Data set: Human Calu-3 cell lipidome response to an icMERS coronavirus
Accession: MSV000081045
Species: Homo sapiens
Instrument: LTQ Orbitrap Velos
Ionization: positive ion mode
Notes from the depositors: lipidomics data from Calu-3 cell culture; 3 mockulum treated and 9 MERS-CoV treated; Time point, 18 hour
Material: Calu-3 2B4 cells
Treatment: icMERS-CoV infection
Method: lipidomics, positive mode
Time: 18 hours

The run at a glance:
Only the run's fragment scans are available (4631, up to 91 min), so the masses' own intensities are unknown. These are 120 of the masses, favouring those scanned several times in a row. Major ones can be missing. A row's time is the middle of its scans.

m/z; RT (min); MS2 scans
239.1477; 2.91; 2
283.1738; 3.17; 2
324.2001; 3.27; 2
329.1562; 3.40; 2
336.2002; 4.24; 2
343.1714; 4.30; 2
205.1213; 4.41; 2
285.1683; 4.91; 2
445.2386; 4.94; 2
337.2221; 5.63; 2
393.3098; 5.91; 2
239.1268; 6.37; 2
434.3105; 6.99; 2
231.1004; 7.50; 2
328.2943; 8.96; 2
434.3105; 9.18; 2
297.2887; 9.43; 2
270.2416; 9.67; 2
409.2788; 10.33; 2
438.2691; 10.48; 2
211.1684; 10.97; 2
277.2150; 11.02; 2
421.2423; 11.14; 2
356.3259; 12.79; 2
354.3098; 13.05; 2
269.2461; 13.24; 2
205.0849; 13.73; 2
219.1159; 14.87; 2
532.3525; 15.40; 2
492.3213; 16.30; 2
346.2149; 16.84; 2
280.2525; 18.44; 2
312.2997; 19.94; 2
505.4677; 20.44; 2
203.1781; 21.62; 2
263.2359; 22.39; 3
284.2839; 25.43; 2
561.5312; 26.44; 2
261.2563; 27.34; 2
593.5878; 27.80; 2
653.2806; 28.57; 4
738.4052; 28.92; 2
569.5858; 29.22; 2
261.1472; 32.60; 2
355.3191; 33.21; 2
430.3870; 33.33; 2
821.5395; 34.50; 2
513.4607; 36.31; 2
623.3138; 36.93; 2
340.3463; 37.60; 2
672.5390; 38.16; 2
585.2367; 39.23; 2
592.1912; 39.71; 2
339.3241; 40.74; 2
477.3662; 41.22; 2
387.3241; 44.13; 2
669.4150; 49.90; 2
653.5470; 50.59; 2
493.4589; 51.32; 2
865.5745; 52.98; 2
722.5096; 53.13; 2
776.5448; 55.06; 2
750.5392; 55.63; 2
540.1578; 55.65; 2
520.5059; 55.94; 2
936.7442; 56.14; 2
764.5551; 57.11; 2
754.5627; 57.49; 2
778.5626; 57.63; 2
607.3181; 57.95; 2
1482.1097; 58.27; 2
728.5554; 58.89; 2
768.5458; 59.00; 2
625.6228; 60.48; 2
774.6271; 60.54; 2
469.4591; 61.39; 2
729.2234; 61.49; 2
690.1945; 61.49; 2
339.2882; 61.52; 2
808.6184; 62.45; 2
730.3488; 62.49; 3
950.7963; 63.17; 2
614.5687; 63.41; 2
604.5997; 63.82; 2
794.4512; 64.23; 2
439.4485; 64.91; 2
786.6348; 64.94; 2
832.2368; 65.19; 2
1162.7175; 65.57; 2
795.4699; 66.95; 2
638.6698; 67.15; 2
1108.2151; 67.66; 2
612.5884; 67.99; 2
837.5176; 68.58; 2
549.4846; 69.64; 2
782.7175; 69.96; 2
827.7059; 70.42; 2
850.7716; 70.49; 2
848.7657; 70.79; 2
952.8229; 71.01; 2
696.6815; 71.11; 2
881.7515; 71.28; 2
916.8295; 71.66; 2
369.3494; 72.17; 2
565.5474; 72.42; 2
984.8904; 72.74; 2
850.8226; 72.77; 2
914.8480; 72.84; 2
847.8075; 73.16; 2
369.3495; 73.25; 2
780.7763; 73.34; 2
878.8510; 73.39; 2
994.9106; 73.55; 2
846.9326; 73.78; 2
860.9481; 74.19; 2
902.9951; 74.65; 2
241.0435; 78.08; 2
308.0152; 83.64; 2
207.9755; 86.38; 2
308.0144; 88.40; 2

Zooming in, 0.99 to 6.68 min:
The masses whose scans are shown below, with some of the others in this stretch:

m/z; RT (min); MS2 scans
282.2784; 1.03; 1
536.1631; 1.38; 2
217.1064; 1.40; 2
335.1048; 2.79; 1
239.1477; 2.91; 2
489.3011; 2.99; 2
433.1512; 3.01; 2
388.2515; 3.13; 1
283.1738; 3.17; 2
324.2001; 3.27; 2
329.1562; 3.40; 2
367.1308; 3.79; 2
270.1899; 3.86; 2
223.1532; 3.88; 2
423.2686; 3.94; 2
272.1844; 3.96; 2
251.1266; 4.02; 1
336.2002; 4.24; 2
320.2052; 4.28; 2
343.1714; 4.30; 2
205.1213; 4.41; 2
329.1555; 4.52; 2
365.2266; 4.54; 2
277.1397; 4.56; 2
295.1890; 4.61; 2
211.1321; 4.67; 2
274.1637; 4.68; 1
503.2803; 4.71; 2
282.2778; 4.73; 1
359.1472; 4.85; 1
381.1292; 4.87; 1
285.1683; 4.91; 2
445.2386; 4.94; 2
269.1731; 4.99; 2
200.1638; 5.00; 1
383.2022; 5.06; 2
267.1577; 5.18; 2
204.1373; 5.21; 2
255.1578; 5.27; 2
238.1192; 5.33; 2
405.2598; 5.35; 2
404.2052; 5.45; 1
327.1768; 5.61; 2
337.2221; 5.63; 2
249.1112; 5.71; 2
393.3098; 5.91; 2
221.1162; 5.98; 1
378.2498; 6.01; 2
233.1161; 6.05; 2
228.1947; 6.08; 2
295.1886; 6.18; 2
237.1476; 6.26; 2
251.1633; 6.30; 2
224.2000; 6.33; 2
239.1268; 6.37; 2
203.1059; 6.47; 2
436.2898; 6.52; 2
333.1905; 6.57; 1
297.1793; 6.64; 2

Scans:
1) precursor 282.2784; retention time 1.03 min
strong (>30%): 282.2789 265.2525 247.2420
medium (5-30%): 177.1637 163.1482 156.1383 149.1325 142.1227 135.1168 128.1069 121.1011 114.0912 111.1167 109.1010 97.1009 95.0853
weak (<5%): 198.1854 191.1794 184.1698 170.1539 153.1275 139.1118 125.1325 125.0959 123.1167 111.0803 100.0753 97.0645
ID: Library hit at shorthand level: FA 18:1 amide | C18H35NO | [M+H]+.
Peak assignments:
- 95.0853 = C7H11+ loss of C11H25NO
- 97.0645 = C6H9O+ loss of C12H27N
- 97.1009 = C7H13+ loss of C11H23NO
- 100.0753 = C5H10NO+ loss of C13H26
- 109.1010 = C8H13+ loss of C10H23NO
- 111.0803 = C7H11O+ loss of C11H25N
- 111.1167 = C8H15+ loss of C10H21NO
- 114.0912 = C6H12NO+ loss of C12H24
- 121.1011 = C9H13+
- 123.1167 = C9H15+ loss of C9H21NO
- 125.0959 = C8H13O+ loss of C10H23N
- 125.1325 = C9H17+ loss of C9H19NO
- 128.1069 = C7H14NO+ loss of C11H22
- 135.1168 = C10H15+
- 139.1118 = C9H15O+ loss of C9H21N
- 142.1227 = C8H16NO+ loss of C10H20
- 149.1325 = C11H17+
- 153.1275 = C10H17O+ loss of C8H19N
- 156.1383 = C9H18NO+ loss of C9H18
- 170.1539 = C10H20NO+ loss of C8H16
- 184.1698 = C11H22NO+ loss of C7H14
- 198.1854 = C12H24NO+ loss of C6H12
- 247.2420 = C18H31+ loss of H2O + NH3
- 265.2525 = C18H33O+ loss of NH3
- 282.2789 = precursor

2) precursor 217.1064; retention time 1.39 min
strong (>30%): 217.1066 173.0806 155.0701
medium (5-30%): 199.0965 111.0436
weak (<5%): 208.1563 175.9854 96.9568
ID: Level 4: C10H16O5 | [M+H]+.
Peak assignments:
- 111.0436 = C6H7O2+ loss of C4H10O3
- 155.0701 = C8H11O3+ loss of C2H6O2
- 173.0806 = C8H13O4+ loss of C2H4O
- 199.0965 = C10H15O4+ loss of H2O
- 217.1066 = precursor

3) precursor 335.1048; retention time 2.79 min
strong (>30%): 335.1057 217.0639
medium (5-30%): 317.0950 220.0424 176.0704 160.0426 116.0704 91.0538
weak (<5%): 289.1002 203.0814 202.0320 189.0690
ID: Penicillin G, C16H18N2O4S, [M+H]+, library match (level 2). SMILES CC1(C)SC2C(N=C(O)Cc3ccccc3)C(=O)N2C1C(=O)O.
Peak assignments:
- 91.0538 = C7H7+ benzyl/tropylium
- 116.0704 = C5H10NO2+
- 160.0426 = C6H10NO2S+ loss of C10H9NO2
- 176.0704 = C10H10NO2+ loss of C6H9NO2S
- 203.0814 = C11H11N2O2+ loss of C5H8O2S
- 217.0639 = C8H13N2O3S+ loss of C8H6O
- 220.0424 = C11H10NO2S+ loss of C5H9NO2
- 289.1002 = C15H17N2O2S+ loss of CH2O2
- 317.0950 = C16H17N2O3S+ loss of H2O
- 335.1057 = precursor

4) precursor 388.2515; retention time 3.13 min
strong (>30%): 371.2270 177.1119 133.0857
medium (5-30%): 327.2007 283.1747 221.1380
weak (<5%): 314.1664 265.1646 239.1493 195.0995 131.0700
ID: C16H34O9, seen as [M+NH4]+; assigned to Octaethylene glycol, OCCOCCOCCOCCOCCOCCOCCOCCO.
Peak assignments:
- 133.0857 = C6H13O3+ (*CCOCCOCCO)
- 177.1119 = C8H17O4+ (*CCOCCOCCOCCO)
- 283.1747 = C12H27O7+ (*OCCOCCOCCOCCOCCOCCO)
- 327.2007 = C14H31O8+ (*OCCOCCOCCOCCOCCOCCOCCO)
- 371.2270 = C16H35O9+ loss of NH3
Candidates for C16H34O9 [M+NH4]+, with the chance of each:
- Octaethylene glycol, OCCOCCOCCOCCOCCOCCOCCOCCO, p=91%
- none of these, p=9%

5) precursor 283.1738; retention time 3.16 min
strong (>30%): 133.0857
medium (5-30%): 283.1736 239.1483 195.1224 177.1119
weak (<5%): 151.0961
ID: C12H26O7, seen as [M+H]+; assigned to Hexaethylene glycol, OCCOCCOCCOCCOCCOCCO.
Peak assignments:
- 133.0857 = C6H13O3+ (*CCOCCOCCO)
- 177.1119 = C8H17O4+ (*CCOCCOCCOCCO)
- 195.1224 = C8H19O5+ (*OCCOCCOCCOCCO)
- 239.1483 = C10H23O6+ loss of C2H4O
- 283.1736 = precursor
Candidates for C12H26O7 [M+H]+, with the chance of each:
- Hexaethylene glycol, OCCOCCOCCOCCOCCOCCO, p=96%
- none of these, p=4%

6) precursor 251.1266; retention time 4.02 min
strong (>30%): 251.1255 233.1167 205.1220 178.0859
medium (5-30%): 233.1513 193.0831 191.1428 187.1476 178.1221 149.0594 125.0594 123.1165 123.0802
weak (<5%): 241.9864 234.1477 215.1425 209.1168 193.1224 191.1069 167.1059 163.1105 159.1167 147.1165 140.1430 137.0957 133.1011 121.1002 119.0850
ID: Ion C14H19O4+, likely [M+H]+ of C14H18O4; structure open.
Peak assignments:
- 123.0802 = C8H11O+ loss of C6H8O3
- 123.1165 = C9H15+ loss of C5H4O4
- 125.0594 = C7H9O2+ loss of C7H10O2
- 137.0957 = C9H13O+ loss of C5H6O3
- 147.1165 = C11H15+ loss of C3H4O4
- 149.0594 = C9H9O2+ loss of C5H10O2
- 159.1167 = C12H15+ loss of C2H4O4
- 167.1059 = C10H15O2+ loss of C4H4O2
- 191.1069 = C12H15O2+ loss of C2H4O2
- 193.1224 = C12H17O2+ loss of C2H2O2
- 205.1220 = C13H17O2+ loss of CH2O2
- 209.1168 = C12H17O3+ loss of C2H2O
- 233.1167 = C14H17O3+ loss of H2O
- 251.1255 = precursor

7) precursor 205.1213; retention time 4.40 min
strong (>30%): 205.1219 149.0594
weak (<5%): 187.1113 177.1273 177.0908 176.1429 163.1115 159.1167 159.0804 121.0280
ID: The ion is C13H17O2+.
Peak assignments:
- 121.0280 = C7H5O2+ loss of C6H12
- 149.0594 = C9H9O2+ loss of C4H8
- 159.1167 = C12H15+ loss of CH2O2
- 163.1115 = C11H15O+ loss of C2H2O
- 177.0908 = C11H13O2+ loss of C2H4
- 187.1113 = C13H15O+ loss of H2O
- 205.1219 = precursor

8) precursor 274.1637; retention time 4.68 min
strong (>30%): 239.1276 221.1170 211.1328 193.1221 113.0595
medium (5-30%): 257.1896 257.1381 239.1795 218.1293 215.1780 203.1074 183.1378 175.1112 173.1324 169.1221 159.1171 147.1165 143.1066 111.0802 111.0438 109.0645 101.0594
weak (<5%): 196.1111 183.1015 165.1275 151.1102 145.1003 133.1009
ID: The ion is C13H24NO5+.
Peak assignments:
- 101.0594 = C5H9O2+ loss of C8H15NO3
- 109.0645 = C7H9O+ loss of C6H15NO4
- 111.0438 = C6H7O2+ loss of C7H17NO3
- 111.0802 = C7H11O+ loss of C6H13NO4
- 113.0595 = C6H9O2+ loss of C7H15NO3
- 143.1066 = C8H15O2+ loss of C5H9NO3
- 147.1165 = C11H15+
- 159.1171 = C12H15+
- 169.1221 = C10H17O2+ loss of C3H7NO3
- 175.1112 = C12H15O+
- 183.1015 = C10H15O3+ loss of C3H9NO2
- 183.1378 = C11H19O2+ loss of C2H5NO3
- 193.1221 = C12H17O2+
- 203.1074 = C13H15O2+
- 211.1328 = C12H19O3+ loss of CH5NO2
- 221.1170 = C13H17O3+ loss of 2 H2O + NH3
- 239.1276 = C13H19O4+ loss of H2O + NH3
- 257.1381 = C13H21O5+ loss of NH3

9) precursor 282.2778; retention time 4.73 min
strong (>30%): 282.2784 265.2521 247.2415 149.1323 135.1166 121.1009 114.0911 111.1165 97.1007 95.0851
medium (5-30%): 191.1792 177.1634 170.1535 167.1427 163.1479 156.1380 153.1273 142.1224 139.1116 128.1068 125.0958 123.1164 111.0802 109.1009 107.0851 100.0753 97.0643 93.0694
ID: C18H35NO, seen as [M+H]+: FA 18:1 amide.
Peak assignments:
- 93.0694 = C7H9+
- 95.0851 = C7H11+ loss of C11H25NO
- 97.0643 = C6H9O+ loss of C12H27N
- 97.1007 = C7H13+ loss of C11H23NO
- 100.0753 = C5H10NO+ loss of C13H26
- 107.0851 = C8H11+
- 109.1009 = C8H13+ loss of C10H23NO
- 111.0802 = C7H11O+ loss of C11H25N
- 111.1165 = C8H15+ loss of C10H21NO
- 114.0911 = C6H12NO+ loss of C12H24
- 121.1009 = C9H13+
- 123.1164 = C9H15+ loss of C9H21NO
- 125.0958 = C8H13O+ loss of C10H23N
- 128.1068 = C7H14NO+ loss of C11H22
- 135.1166 = C10H15+
- 139.1116 = C9H15O+ loss of C9H21N
- 142.1224 = C8H16NO+ loss of C10H20
- 149.1323 = C11H17+
- 153.1273 = C10H17O+ loss of C8H19N
- 156.1380 = C9H18NO+ loss of C9H18
- 167.1427 = C11H19O+ loss of C7H17N
- 170.1535 = C10H20NO+ loss of C8H16
- 247.2415 = C18H31+ loss of H2O + NH3
- 265.2521 = C18H33O+ loss of NH3
- 282.2784 = precursor

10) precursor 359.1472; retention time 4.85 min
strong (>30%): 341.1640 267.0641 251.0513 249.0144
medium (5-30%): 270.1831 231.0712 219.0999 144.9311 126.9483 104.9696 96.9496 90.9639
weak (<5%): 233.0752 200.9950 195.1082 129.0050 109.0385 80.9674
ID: The ion is C20H23O6+. A better scan would help confirm this. Some main peaks are unassigned, so the spectrum may be mixed.

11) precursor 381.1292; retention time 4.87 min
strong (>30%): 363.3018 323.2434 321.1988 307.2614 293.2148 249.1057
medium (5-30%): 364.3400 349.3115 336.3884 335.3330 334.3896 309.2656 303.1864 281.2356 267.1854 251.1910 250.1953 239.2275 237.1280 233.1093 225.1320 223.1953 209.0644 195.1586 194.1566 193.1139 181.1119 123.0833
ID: Best ion formula, uncertain: C20H22NaO6+. A better scan would help confirm this.

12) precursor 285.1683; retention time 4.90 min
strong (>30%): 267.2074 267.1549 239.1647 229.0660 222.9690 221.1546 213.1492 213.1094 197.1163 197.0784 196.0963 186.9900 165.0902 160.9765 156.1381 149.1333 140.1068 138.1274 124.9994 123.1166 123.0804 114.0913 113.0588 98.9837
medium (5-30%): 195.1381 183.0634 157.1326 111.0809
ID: The ion is C15H25O5+. A better scan would help confirm this.

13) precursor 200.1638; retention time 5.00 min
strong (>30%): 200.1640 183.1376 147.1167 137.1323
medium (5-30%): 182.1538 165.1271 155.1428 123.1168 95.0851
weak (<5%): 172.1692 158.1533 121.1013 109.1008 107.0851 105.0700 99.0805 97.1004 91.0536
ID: The ion is C11H22NO2+.
Peak assignments:
- 95.0851 = C7H11+ loss of C4H11NO2
- 107.0851 = C8H11+
- 121.1013 = C9H13+
- 123.1168 = C9H15+ loss of C2H7NO2
- 137.1323 = C10H17+ loss of CH5NO2
- 147.1167 = C11H15+ loss of 2 H2O + NH3
- 155.1428 = C10H19O+ loss of CH3NO
- 165.1271 = C11H17O+ loss of H2O + NH3
- 172.1692 = C10H22NO+ loss of CO
- 182.1538 = C11H20NO+ loss of H2O
- 183.1376 = C11H19O2+ loss of NH3
- 200.1640 = precursor

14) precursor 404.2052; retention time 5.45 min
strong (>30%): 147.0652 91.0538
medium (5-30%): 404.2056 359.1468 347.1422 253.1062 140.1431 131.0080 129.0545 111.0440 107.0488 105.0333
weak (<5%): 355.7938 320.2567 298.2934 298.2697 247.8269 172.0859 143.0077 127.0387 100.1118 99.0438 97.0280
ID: The ion is C22H30NO6+.
Peak assignments:
- 91.0538 = C7H7+
- 105.0333 = C7H5O+
- 107.0488 = C7H7O+
- 111.0440 = C6H7O2+
- 127.0387 = C6H7O3+
- 129.0545 = C6H9O3+
- 147.0652 = C6H11O4+
- 253.1062 = C13H17O5+ loss of C9H13NO
- 404.2056 = precursor

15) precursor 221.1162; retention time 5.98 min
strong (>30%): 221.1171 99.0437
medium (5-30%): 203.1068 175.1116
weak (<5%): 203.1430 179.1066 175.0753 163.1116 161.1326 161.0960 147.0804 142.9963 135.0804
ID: The ion is C13H17O3+.
Peak assignments:
- 99.0437 = C5H7O2+ loss of C8H10O
- 163.1116 = C11H15O+ loss of C2H2O2
- 175.1116 = C12H15O+ loss of CH2O2
- 203.1068 = C13H15O2+ loss of H2O
- 221.1171 = precursor

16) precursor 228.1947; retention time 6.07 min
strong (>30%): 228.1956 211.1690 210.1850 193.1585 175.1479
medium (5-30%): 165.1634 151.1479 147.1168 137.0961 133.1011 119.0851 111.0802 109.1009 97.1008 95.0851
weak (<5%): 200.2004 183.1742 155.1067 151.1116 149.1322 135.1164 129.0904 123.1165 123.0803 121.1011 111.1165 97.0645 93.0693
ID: The ion is C13H26NO2+.
Peak assignments:
- 95.0851 = C7H11+ loss of C6H15NO2
- 97.0645 = C6H9O+ loss of C7H17NO
- 97.1008 = C7H13+ loss of C6H13NO2
- 109.1009 = C8H13+ loss of C5H13NO2
- 111.0802 = C7H11O+ loss of C6H15NO
- 111.1165 = C8H15+ loss of C5H11NO2
- 119.0851 = C9H11+
- 121.1011 = C9H13+
- 123.1165 = C9H15+ loss of C4H11NO2
- 129.0904 = C7H13O2+ loss of C6H13N
- 133.1011 = C10H13+
- 135.1164 = C10H15+
- 147.1168 = C11H15+
- 149.1322 = C11H17+
- 151.1116 = C10H15O+
- 151.1479 = C11H19+ loss of C2H7NO2
- 155.1067 = C9H15O2+ loss of C4H11N
- 165.1634 = C12H21+ loss of CH5NO2
- 175.1479 = C13H19+ loss of 2 H2O + NH3
- 193.1585 = C13H21O+ loss of H2O + NH3
- 210.1850 = C13H24NO+ loss of H2O
- 211.1690 = C13H23O2+ loss of NH3
- 228.1956 = precursor

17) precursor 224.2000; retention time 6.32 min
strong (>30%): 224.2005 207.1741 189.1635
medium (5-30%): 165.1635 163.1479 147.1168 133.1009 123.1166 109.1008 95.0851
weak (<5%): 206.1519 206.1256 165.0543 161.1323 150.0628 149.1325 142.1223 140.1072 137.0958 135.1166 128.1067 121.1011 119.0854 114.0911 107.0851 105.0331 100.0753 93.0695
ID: The ion is C14H26NO+.
Peak assignments:
- 93.0695 = C7H9+ loss of C7H17NO
- 95.0851 = C7H11+ loss of C7H15NO
- 100.0753 = C5H10NO+ loss of C9H16
- 107.0851 = C8H11+ loss of C6H15NO
- 109.1008 = C8H13+ loss of C6H13NO
- 114.0911 = C6H12NO+ loss of C8H14
- 119.0854 = C9H11+
- 121.1011 = C9H13+ loss of C5H13NO
- 123.1166 = C9H15+ loss of C5H11NO
- 128.1067 = C7H14NO+ loss of C7H12
- 135.1166 = C10H15+ loss of C4H11NO
- 137.0958 = C9H13O+ loss of C5H13N
- 140.1072 = C8H14NO+ loss of C6H12
- 142.1223 = C8H16NO+ loss of C6H10
- 147.1168 = C11H15+
- 149.1325 = C11H17+ loss of C3H9NO
- 161.1323 = C12H17+
- 163.1479 = C12H19+ loss of C2H7NO
- 165.1635 = C12H21+ loss of C2H5NO
- 189.1635 = C14H21+ loss of H2O + NH3
- 207.1741 = C14H23O+ loss of NH3
- 224.2005 = precursor

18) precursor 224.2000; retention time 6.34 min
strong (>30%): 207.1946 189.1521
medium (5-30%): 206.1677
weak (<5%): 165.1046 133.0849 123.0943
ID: The ion is C14H26NO+. A better scan would help confirm this. Some main peaks are unassigned, so the spectrum may be mixed.

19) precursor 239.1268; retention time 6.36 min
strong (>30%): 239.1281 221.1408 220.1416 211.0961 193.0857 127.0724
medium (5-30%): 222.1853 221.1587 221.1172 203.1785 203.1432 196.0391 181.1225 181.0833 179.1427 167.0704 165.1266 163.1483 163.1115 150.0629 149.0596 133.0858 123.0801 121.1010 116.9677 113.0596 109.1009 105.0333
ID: Ion C13H19O4+, likely [M+H]+ of C13H18O4; structure open.
Peak assignments:
- 105.0333 = C7H5O+ loss of C6H14O3
- 109.1009 = C8H13+ loss of C5H6O4
- 113.0596 = C6H9O2+ loss of C7H10O2
- 121.1010 = C9H13+ loss of C4H6O4
- 123.0801 = C8H11O+ loss of C5H8O3
- 133.0858 = C6H13O3+ loss of C7H6O
- 149.0596 = C9H9O2+ loss of C4H10O2
- 163.1115 = C11H15O+ loss of C2H4O3
- 165.1266 = C11H17O+ loss of C2H2O3
- 167.0704 = C9H11O3+ loss of C4H8O
- 181.1225 = C11H17O2+ loss of C2H2O2
- 193.0857 = C11H13O3+ loss of C2H6O
- 211.0961 = C11H15O4+ loss of C2H4
- 221.1172 = C13H17O3+ loss of H2O
- 239.1281 = precursor

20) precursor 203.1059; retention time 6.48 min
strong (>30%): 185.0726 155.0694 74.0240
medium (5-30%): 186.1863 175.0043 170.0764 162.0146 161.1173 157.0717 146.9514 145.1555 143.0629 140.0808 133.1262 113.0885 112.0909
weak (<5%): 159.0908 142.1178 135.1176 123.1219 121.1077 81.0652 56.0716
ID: Best ion formula, uncertain: C13H15O2+. A better scan would help confirm this. Some main peaks are unassigned, so the spectrum may be mixed.

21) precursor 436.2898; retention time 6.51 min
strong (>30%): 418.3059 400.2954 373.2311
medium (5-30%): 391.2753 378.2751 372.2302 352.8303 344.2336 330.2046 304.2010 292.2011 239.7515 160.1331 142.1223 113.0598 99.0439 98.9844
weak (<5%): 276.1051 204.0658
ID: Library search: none. No confident formula. By mass alone: 160.1331 C8H18NO2+, 142.1223 C8H16NO+, 113.0598 C6H9O2+, 99.0439 C5H7O2+.

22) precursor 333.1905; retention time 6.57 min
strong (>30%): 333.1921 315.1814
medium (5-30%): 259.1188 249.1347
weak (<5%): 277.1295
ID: Ion C17H25N4O3+, likely [M+H]+ of C17H24N4O3; structure open.
Peak assignments:
- 249.1347 = C12H17N4O2+ loss of C5H8O
- 259.1188 = C13H15N4O2+ loss of C4H10O
- 315.1814 = C17H23N4O2+ loss of H2O
- 333.1921 = precursor
Candidates for C17H24N4O3 [M+H]+, with the chance of each:
- CN(C)c1cc2c(cc1NC(=O)C(C)(C)C)n(C)c(=O)c(=O)n2C, p=13%
- CC(C)c1cnc2c(c1NC(=O)C(C)(C)C)c(=O)n(C)c(=O)n2C, p=7%
- CCCc1cnc2c(c1NC(=O)C(C)(C)C)c(=O)n(C)c(=O)n2C, p=5%
- none of these, p=75%

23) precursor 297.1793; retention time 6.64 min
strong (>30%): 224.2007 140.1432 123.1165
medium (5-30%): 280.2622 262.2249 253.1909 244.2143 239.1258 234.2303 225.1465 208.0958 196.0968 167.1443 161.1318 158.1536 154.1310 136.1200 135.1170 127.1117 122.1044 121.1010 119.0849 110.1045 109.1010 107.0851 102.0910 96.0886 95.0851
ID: Best ion formula, uncertain: C15H25N2O4+. A better scan would help confirm this.
Peak assignments:
- 95.0851 = C7H11+
- 102.0910 = C5H12NO+ loss of C10H13NO3
- 107.0851 = C8H11+ loss of C7H14N2O4
- 109.1010 = C8H13+ loss of C7H12N2O4
- 119.0849 = C9H11+ loss of C6H14N2O4
- 121.1010 = C9H13+ loss of C6H12N2O4
- 123.1165 = C9H15+ loss of C6H10N2O4
- 127.1117 = C8H15O+ loss of C7H10N2O3
- 135.1170 = C10H15+ loss of C5H10N2O4
- 140.1432 = C9H18N+ loss of C6H7NO4
- 158.1536 = C9H20NO+ loss of C6H5NO3
- 161.1318 = C12H17+ loss of C3H8N2O4
- 196.0968 = C10H14NO3+ loss of C5H11NO
- 208.0958 = C11H14NO3+ loss of C4H11NO
- 253.1909 = C14H25N2O2+ loss of CO2

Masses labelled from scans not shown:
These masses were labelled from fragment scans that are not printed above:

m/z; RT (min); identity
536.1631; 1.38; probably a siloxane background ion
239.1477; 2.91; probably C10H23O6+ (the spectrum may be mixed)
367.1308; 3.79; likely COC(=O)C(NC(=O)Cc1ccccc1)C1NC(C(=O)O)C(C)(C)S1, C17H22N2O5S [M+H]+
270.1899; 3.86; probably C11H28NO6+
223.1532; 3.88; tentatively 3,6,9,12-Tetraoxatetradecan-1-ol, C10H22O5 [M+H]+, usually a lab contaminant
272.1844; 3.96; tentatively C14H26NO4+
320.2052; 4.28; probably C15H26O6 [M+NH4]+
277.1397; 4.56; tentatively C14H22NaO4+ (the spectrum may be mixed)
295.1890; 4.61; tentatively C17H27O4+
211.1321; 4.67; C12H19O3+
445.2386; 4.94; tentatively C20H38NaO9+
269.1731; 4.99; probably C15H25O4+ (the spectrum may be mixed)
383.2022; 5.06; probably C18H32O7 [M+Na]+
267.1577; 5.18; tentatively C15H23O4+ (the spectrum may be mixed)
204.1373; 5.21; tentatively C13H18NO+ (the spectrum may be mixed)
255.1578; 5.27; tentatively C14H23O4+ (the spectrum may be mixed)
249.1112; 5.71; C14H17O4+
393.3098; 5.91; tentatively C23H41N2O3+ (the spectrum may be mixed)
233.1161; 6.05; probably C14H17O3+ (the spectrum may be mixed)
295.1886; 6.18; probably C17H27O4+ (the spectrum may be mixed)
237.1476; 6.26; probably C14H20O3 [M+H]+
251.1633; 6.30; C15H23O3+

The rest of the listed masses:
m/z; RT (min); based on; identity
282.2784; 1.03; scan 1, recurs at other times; putatively FA 18:1 amide, C18H35NO [M+H]+, usually a lab contaminant (perhaps background, or a peak's tail)
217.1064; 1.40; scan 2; probably C10H16O5 [M+H]+
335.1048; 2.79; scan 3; putatively Penicillin G, C16H18N2O4S [M+H]+
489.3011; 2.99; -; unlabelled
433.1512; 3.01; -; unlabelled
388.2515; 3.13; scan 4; Octaethylene glycol, C16H34O9 [M+NH4]+, usually a lab contaminant
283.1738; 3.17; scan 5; Hexaethylene glycol, C12H26O7 [M+H]+, usually a lab contaminant
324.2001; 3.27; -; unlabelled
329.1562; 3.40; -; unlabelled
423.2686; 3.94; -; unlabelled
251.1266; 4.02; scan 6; probably C14H18O4 [M+H]+
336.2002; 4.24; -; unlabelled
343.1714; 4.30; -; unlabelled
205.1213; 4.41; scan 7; C13H17O2+
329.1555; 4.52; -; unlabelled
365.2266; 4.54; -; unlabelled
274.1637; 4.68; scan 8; C13H24NO5+
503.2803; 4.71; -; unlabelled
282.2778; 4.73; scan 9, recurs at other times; putatively FA 18:1 amide, C18H35NO [M+H]+, usually a lab contaminant (perhaps background, or a peak's tail)
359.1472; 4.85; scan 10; probably C20H23O6+ (the spectrum may be mixed)
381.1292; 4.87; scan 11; tentatively C20H22NaO6+
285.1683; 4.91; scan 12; probably C15H25O5+
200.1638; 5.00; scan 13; C11H22NO2+
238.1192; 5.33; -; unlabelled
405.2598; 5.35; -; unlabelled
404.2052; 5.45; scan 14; C22H30NO6+
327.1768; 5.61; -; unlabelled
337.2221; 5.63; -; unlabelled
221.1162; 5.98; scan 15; C13H17O3+
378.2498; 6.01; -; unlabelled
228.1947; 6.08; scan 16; C13H26NO2+
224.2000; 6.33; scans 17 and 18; C14H26NO+
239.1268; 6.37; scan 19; probably C13H18O4 [M+H]+
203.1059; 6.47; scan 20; tentatively C13H15O2+ (the spectrum may be mixed)
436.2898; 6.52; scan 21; unlabelled
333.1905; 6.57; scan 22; probably C17H24N4O3 [M+H]+
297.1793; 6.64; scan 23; tentatively C15H25N2O4+